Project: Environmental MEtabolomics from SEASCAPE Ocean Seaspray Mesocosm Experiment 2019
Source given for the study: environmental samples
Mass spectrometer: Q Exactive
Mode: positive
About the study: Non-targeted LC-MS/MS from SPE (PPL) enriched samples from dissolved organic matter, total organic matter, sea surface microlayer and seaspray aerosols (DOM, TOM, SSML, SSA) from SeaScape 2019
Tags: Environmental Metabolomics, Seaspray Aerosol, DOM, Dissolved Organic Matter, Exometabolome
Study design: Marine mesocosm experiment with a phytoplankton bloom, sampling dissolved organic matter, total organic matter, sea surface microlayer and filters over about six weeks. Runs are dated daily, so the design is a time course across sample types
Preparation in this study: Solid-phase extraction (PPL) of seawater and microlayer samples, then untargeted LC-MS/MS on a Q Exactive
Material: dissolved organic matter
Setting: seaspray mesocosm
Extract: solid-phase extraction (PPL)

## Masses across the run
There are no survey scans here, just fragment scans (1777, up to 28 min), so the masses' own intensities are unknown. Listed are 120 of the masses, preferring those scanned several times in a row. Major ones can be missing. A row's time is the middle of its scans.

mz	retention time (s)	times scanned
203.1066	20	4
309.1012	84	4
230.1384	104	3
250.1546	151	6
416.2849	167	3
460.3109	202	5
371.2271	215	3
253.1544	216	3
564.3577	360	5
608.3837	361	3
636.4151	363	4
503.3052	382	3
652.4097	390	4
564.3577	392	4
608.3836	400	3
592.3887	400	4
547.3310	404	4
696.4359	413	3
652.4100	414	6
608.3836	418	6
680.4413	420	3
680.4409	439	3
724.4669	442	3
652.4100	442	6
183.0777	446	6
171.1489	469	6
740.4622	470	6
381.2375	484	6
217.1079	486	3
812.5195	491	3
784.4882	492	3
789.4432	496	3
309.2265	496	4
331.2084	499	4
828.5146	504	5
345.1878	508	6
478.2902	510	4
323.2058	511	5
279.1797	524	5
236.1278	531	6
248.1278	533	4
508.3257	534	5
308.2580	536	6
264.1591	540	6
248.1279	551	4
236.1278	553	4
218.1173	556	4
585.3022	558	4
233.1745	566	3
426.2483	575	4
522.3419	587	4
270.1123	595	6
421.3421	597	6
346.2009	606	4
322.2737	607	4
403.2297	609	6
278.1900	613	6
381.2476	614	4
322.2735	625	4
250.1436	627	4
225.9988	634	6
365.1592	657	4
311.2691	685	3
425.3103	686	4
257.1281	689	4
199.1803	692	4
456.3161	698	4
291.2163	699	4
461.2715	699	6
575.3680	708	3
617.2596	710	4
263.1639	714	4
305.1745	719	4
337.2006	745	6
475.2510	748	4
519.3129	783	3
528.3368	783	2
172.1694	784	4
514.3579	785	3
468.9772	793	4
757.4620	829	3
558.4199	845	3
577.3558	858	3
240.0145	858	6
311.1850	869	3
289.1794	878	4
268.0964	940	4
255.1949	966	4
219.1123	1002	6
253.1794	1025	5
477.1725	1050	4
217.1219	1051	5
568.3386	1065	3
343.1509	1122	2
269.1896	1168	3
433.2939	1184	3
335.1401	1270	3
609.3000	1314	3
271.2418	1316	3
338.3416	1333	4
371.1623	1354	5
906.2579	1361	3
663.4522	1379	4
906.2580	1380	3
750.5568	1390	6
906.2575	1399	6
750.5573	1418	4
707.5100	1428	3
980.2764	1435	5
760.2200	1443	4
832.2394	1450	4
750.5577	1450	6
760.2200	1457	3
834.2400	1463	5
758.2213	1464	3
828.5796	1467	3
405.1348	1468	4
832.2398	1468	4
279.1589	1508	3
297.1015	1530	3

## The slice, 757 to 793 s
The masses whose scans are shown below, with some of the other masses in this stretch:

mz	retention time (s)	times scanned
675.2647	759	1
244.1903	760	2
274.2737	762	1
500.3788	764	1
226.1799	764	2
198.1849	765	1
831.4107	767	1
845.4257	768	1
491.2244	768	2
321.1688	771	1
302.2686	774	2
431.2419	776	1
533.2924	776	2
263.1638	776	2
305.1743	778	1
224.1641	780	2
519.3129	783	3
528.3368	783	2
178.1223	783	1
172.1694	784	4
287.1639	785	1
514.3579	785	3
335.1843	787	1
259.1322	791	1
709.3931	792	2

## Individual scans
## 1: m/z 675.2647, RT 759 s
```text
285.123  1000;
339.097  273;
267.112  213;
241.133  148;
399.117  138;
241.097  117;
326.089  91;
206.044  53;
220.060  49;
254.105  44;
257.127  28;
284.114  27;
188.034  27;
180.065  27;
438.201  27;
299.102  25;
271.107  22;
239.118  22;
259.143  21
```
Likely formula C35H38N4O10 ([M+H]+, ion C35H39N4O10+). Class: Tetrapyrroles and derivatives.
Fragment ions: 206.044 C10H8NO4+; 220.060 C11H10NO4+; 241.097 C14H13N2O2+; 241.133 C15H17N2O+; 267.112 C16H15N2O2+; 285.123 C16H17N2O3+; 339.097 C18H15N2O5+; 399.117 C20H19N2O7+

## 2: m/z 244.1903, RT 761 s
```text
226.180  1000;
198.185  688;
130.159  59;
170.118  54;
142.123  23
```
Tentatively 5-(dibutylamino)-5-oxopentanoic acid, CCCCN(CCCC)C(=O)CCCC(=O)O (C13H25NO3, [M+H]+).
Fragment ions: 130.159 C8H20N+; 170.118 C9H16NO2+; 198.185 C12H24NO+; 226.180 C13H24NO2+
Possible structures for C13H25NO3 [M+H]+ (probability): 5-(dibutylamino)-5-oxopentanoic acid, CCCCN(CCCC)C(=O)CCCC(=O)O, p=52%; 5-[bis(2-methylpropyl)amino]-5-oxopentanoic acid, CC(C)CN(CC(C)C)C(=O)CCCC(=O)O, p=5%; other, p=43%

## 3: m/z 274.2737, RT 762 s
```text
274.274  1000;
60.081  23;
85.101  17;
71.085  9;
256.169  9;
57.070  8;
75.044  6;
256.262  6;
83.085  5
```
Tentatively (3-decoxy-2-hydroxypropyl)-trimethylazanium, CCCCCCCCCCOCC(O)C[N+](C)(C)C or a related isomer (C16H36NO2, [M]+).
Fragment ions: 57.070 C4H9+; 60.081 C3H10N+; 71.085 C5H11+; 75.044 C3H7O2+; 83.085 C6H11+; 85.101 C6H13+; 256.262 C16H34NO+; 274.274 C16H36NO2+ (precursor)

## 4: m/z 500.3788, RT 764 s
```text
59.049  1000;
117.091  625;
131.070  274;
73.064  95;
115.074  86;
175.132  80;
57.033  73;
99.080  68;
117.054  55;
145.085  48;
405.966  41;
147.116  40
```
Likely PPG (8), CC(O)COC(C)COC(C)COC(C)COC(C)COC(C)COC(C)COC(C)CO (C24H50O9, [M+NH4]+). Class: Organooxygen compounds.
Fragment ions: 57.033 C3H5O+; 59.049 C3H7O+; 73.064 C4H9O+; 99.080 C6H11O+; 115.074 C6H11O2+; 117.054 C5H9O3+; 117.091 C6H13O2+; 131.070 C6H11O3+; 145.085 C7H13O3+; 147.116 C11H15+; 175.132 C9H19O3+
Possible structures for C24H50O9 [M+NH4]+ (probability): PPG (8), CC(O)COC(C)COC(C)COC(C)COC(C)COC(C)COC(C)COC(C)CO, p=75%; CC(O)COCC(C)OC(C)(C)OC(C)COCC(C)OC(C)(C)OC(C)COCC(C)O, p=5%; other, p=20%

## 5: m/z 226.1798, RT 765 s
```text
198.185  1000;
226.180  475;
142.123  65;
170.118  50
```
Elutes with scan 2, and together they fit one molecule, C13H25NO3, as [M+H]+ there and [M+H-H2O]+ here. That would make the ion C13H24NO2+.
Fragment ions: 142.123 C8H16NO+; 170.118 C9H16NO2+; 198.185 C12H24NO+; 226.180 C13H24NO2+ (precursor)

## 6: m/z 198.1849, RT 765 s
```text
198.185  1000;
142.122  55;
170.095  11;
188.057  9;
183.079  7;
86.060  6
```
Ion formula C12H24NO+; adduct and structure open. May be an in-source fragment.
Fragment ions: 86.060 C4H8NO+; 142.122 C8H16NO+; 198.185 C12H24NO+ (precursor)

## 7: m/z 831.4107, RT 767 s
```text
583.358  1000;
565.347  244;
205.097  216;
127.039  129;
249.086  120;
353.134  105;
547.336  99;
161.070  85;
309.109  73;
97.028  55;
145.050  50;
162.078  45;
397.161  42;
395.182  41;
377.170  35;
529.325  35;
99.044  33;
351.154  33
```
Fragments with one fitting formula: 127.039 C6H7O3+, 97.028 C5H5O2+.

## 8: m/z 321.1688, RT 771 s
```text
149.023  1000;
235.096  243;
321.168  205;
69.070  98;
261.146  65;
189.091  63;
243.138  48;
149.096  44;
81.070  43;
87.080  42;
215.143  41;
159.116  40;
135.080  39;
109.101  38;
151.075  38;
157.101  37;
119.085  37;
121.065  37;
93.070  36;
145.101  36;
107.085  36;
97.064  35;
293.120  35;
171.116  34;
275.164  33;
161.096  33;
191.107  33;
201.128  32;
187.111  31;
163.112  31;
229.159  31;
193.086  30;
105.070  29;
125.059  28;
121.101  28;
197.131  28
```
Tentative composition C18H25O5+.
Fragment ions: 69.070 C5H9+; 81.070 C6H9+; 87.080 C5H11O+; 149.023 C8H5O3+; 149.096 C10H13O+; 159.116 C12H15+; 189.091 C12H13O2+; 215.143 C15H19O+; 235.096 C13H15O4+; 243.138 C16H19O2+; 321.168 C18H25O5+ (precursor)
Possible structures (probability): bis(3-hydroxy-2,2-dimethylpropyl) benzene-1,2-dicarboxylate, CC(C)(CO)COC(=O)c1ccccc1C(=O)OCC(C)(C)CO as [M+H-H2O]+, p=6%; O=C1OCCCCCOCCCCCOC(=O)c2ccccc21 as [M+H]+ (in silico), p=4%; other, p=90%

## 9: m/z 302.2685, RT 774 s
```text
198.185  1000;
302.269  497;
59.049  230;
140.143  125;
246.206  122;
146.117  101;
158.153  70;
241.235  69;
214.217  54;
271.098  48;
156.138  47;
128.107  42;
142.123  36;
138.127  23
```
Ion formula C17H36NO3+; adduct and structure open.
Fragment ions: 59.049 C3H7O+; 128.107 C7H14NO+; 140.143 C9H18N+; 146.117 C7H16NO2+; 156.138 C9H18NO+; 158.153 C9H20NO+; 198.185 C12H24NO+; 214.217 C13H28NO+; 246.206 C13H28NO3+; 302.269 C17H36NO3+ (precursor)

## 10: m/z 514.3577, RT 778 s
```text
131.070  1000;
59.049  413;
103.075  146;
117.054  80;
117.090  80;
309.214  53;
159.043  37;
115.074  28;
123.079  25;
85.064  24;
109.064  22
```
Likely formula C24H48O10 ([M+NH4]+, ion C24H52NO10+).
Fragment ions: 59.049 C3H7O+; 103.075 C5H11O2+; 117.054 C5H9O3+; 117.090 C6H13O2+; 131.070 C6H11O3+
Possible structures for C24H48O10 [M+NH4]+ (probability): CC(O)COC(C)COC(C)COC(C)COC(C)COC(C)COC(C)COC(C)C(=O)O (in silico), p=16%; CC(O)COC(C)COC(C)COC(C)C(=O)OC(C)COC(C)COC(C)COC(C)CO, p=8%; CC(O)COC(C)COC(C)COC(C)COC(C)COC(C)COC(C)COCCC(=O)O, p=4%; other, p=72%

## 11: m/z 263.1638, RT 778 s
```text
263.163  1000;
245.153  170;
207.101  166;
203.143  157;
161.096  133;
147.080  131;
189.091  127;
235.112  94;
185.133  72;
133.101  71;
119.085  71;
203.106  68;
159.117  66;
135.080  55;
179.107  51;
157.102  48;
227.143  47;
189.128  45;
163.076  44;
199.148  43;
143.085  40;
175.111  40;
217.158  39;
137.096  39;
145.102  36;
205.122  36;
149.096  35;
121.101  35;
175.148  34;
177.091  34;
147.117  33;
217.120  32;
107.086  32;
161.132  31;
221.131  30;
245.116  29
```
Ion formula C16H23O3+; adduct and structure open.
Fragment ions: 107.086 C8H11+; 119.085 C9H11+; 121.101 C9H13+; 133.101 C10H13+; 135.080 C9H11O+; 137.096 C9H13O+; 143.085 C11H11+; 145.102 C11H13+; 147.080 C10H11O+; 147.117 C11H15+; 149.096 C10H13O+; 157.102 C12H13+; 159.117 C12H15+; 161.096 C11H13O+; 161.132 C12H17+; 163.076 C10H11O2+; 175.111 C12H15O+; 175.148 C13H19+; 177.091 C11H13O2+; 179.107 C11H15O2+; 185.133 C14H17+; 189.091 C12H13O2+; 189.128 C13H17O+; 199.148 C15H19+; 203.106 C13H15O2+; 203.143 C14H19O+; 205.122 C13H17O2+; 207.101 C12H15O3+; 217.158 C15H21O+; 227.143 C16H19O+; 245.153 C16H21O2+; 263.163 C16H23O3+ (precursor)

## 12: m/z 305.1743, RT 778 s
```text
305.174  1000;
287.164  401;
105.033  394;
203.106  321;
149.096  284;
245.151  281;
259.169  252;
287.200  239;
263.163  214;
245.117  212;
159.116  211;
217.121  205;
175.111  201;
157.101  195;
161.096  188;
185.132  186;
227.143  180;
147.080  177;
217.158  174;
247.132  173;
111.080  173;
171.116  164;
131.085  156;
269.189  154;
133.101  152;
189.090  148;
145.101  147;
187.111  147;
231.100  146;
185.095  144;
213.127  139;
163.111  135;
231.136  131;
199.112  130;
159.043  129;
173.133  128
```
Ion formula C18H25O4+; adduct and structure open.
Fragment ions: 105.033 C7H5O+; 111.080 C7H11O+; 131.085 C10H11+; 133.101 C10H13+; 145.101 C11H13+; 147.080 C10H11O+; 149.096 C10H13O+; 157.101 C12H13+; 159.043 C10H7O2+; 159.116 C12H15+; 161.096 C11H13O+; 163.111 C11H15O+; 171.116 C13H15+; 173.133 C13H17+; 175.111 C12H15O+; 185.095 C13H13O+; 185.132 C14H17+; 187.111 C13H15O+; 189.090 C12H13O2+; 199.112 C14H15O+; 203.106 C13H15O2+; 213.127 C15H17O+; 217.121 C14H17O2+; 217.158 C15H21O+; 227.143 C16H19O+; 231.100 C14H15O3+; 231.136 C15H19O2+; 245.117 C15H17O3+; 247.132 C15H19O3+; 259.169 C17H23O2+; 263.163 C16H23O3+; 287.164 C18H23O3+; 305.174 C18H25O4+ (precursor)

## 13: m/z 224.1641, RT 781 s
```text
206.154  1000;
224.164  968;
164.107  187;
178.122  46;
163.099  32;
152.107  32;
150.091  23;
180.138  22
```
Likely formula C13H21NO2 ([M+H]+, ion C13H22NO2+).
Fragment ions: 164.107 C10H14NO+; 178.122 C11H16NO+; 206.154 C13H20NO+; 224.164 C13H22NO2+ (precursor)

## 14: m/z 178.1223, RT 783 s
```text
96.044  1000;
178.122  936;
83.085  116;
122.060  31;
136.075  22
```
Ion formula C11H16NO+; adduct and structure open.
Fragment ions: 83.085 C6H11+; 96.044 C5H6NO+; 178.122 C11H16NO+ (precursor)

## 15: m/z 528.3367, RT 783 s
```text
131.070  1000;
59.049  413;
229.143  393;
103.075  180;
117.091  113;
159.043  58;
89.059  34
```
Likely formula C24H46O11 ([M+NH4]+, ion C24H50NO11+).
Fragment ions: 59.049 C3H7O+; 103.075 C5H11O2+; 117.091 C6H13O2+; 131.070 C6H11O3+; 159.043 C10H7O2+; 229.143 C12H21O4+

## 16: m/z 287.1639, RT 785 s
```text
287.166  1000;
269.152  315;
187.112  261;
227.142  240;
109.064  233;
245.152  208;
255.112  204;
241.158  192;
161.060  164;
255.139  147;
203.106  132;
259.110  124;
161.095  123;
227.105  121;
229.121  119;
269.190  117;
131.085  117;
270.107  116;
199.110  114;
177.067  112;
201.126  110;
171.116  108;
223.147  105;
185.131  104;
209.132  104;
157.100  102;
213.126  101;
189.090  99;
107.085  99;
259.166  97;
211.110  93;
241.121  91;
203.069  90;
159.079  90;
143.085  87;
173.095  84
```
Ion formula C18H23O3+; adduct and structure open.
Fragment ions: 107.085 C8H11+; 109.064 C7H9O+; 131.085 C10H11+; 143.085 C11H11+; 157.100 C12H13+; 161.060 C10H9O2+; 161.095 C11H13O+; 171.116 C13H15+; 173.095 C12H13O+; 187.112 C13H15O+; 189.090 C12H13O2+; 201.126 C14H17O+; 203.069 C12H11O3+; 203.106 C13H15O2+; 209.132 C16H17+; 213.126 C15H17O+; 223.147 C17H19+; 227.105 C15H15O2+; 227.142 C16H19O+; 241.121 C16H17O2+; 241.158 C17H21O+; 245.152 C16H21O2+; 269.152 C18H21O2+; 287.166 C18H23O3+ (precursor)

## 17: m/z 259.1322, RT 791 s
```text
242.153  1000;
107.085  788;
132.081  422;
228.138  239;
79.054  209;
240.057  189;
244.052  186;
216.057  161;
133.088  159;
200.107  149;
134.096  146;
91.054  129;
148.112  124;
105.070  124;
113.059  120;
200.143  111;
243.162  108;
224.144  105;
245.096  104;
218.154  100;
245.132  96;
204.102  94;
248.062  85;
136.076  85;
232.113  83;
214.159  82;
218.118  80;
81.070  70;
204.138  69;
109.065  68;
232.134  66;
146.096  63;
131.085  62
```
Fragments with one fitting formula: 148.112 C10H14N+, 136.076 C8H10NO+, 134.096 C9H12N+, 131.085 C10H11+, 113.059 C6H9O2+, 109.065 C7H9O+, 107.085 C8H11+, 105.070 C8H9+, 91.054 C7H7+, 81.070 C6H9+, 79.054 C6H7+.

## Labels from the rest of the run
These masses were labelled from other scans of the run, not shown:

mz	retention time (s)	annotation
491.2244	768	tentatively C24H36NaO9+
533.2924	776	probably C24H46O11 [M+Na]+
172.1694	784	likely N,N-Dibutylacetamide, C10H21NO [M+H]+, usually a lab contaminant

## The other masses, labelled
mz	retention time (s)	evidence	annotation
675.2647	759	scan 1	probably C35H38N4O10 [M+H]+
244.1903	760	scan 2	tentatively 5-(dibutylamino)-5-oxopentanoic acid, C13H25NO3 [M+H]+
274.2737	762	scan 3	tentatively (3-decoxy-2-hydroxypropyl)-trimethylazanium or an isomer, C16H36NO2 [M]+, usually a lab contaminant
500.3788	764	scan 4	likely PPG (8), C24H50O9 [M+NH4]+, usually a lab contaminant
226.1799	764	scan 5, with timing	probably [M+H-H2O]+ of the molecule that gives 244.1903 (tentatively 5-(dibutylamino)-5-oxopentanoic acid)
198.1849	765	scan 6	C12H24NO+
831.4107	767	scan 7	unlabelled
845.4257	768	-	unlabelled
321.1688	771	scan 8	tentatively C18H25O5+
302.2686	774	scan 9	C17H36NO3+
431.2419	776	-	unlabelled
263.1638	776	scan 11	C16H23O3+
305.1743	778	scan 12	C18H25O4+
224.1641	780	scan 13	probably C13H21NO2 [M+H]+
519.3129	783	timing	probably [M+Na]+ of the molecule that gives 514.3579 (C24H48O10)
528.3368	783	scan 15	probably C24H46O11 [M+NH4]+
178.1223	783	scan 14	C11H16NO+
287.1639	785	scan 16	C18H23O3+
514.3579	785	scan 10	probably C24H48O10 [M+NH4]+
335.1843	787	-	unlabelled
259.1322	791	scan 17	unlabelled
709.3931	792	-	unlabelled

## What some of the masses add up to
- At 760 s, 2 masses probably come from one molecule, tentatively 5-(dibutylamino)-5-oxopentanoic acid (C13H25NO3): 244.1903 [M+H]+ and 226.1799 [M+H-H2O]+.
- At 785 s, 2 masses probably come from one molecule, C24H48O10: 514.3579 [M+NH4]+ and 519.3129 [M+Na]+.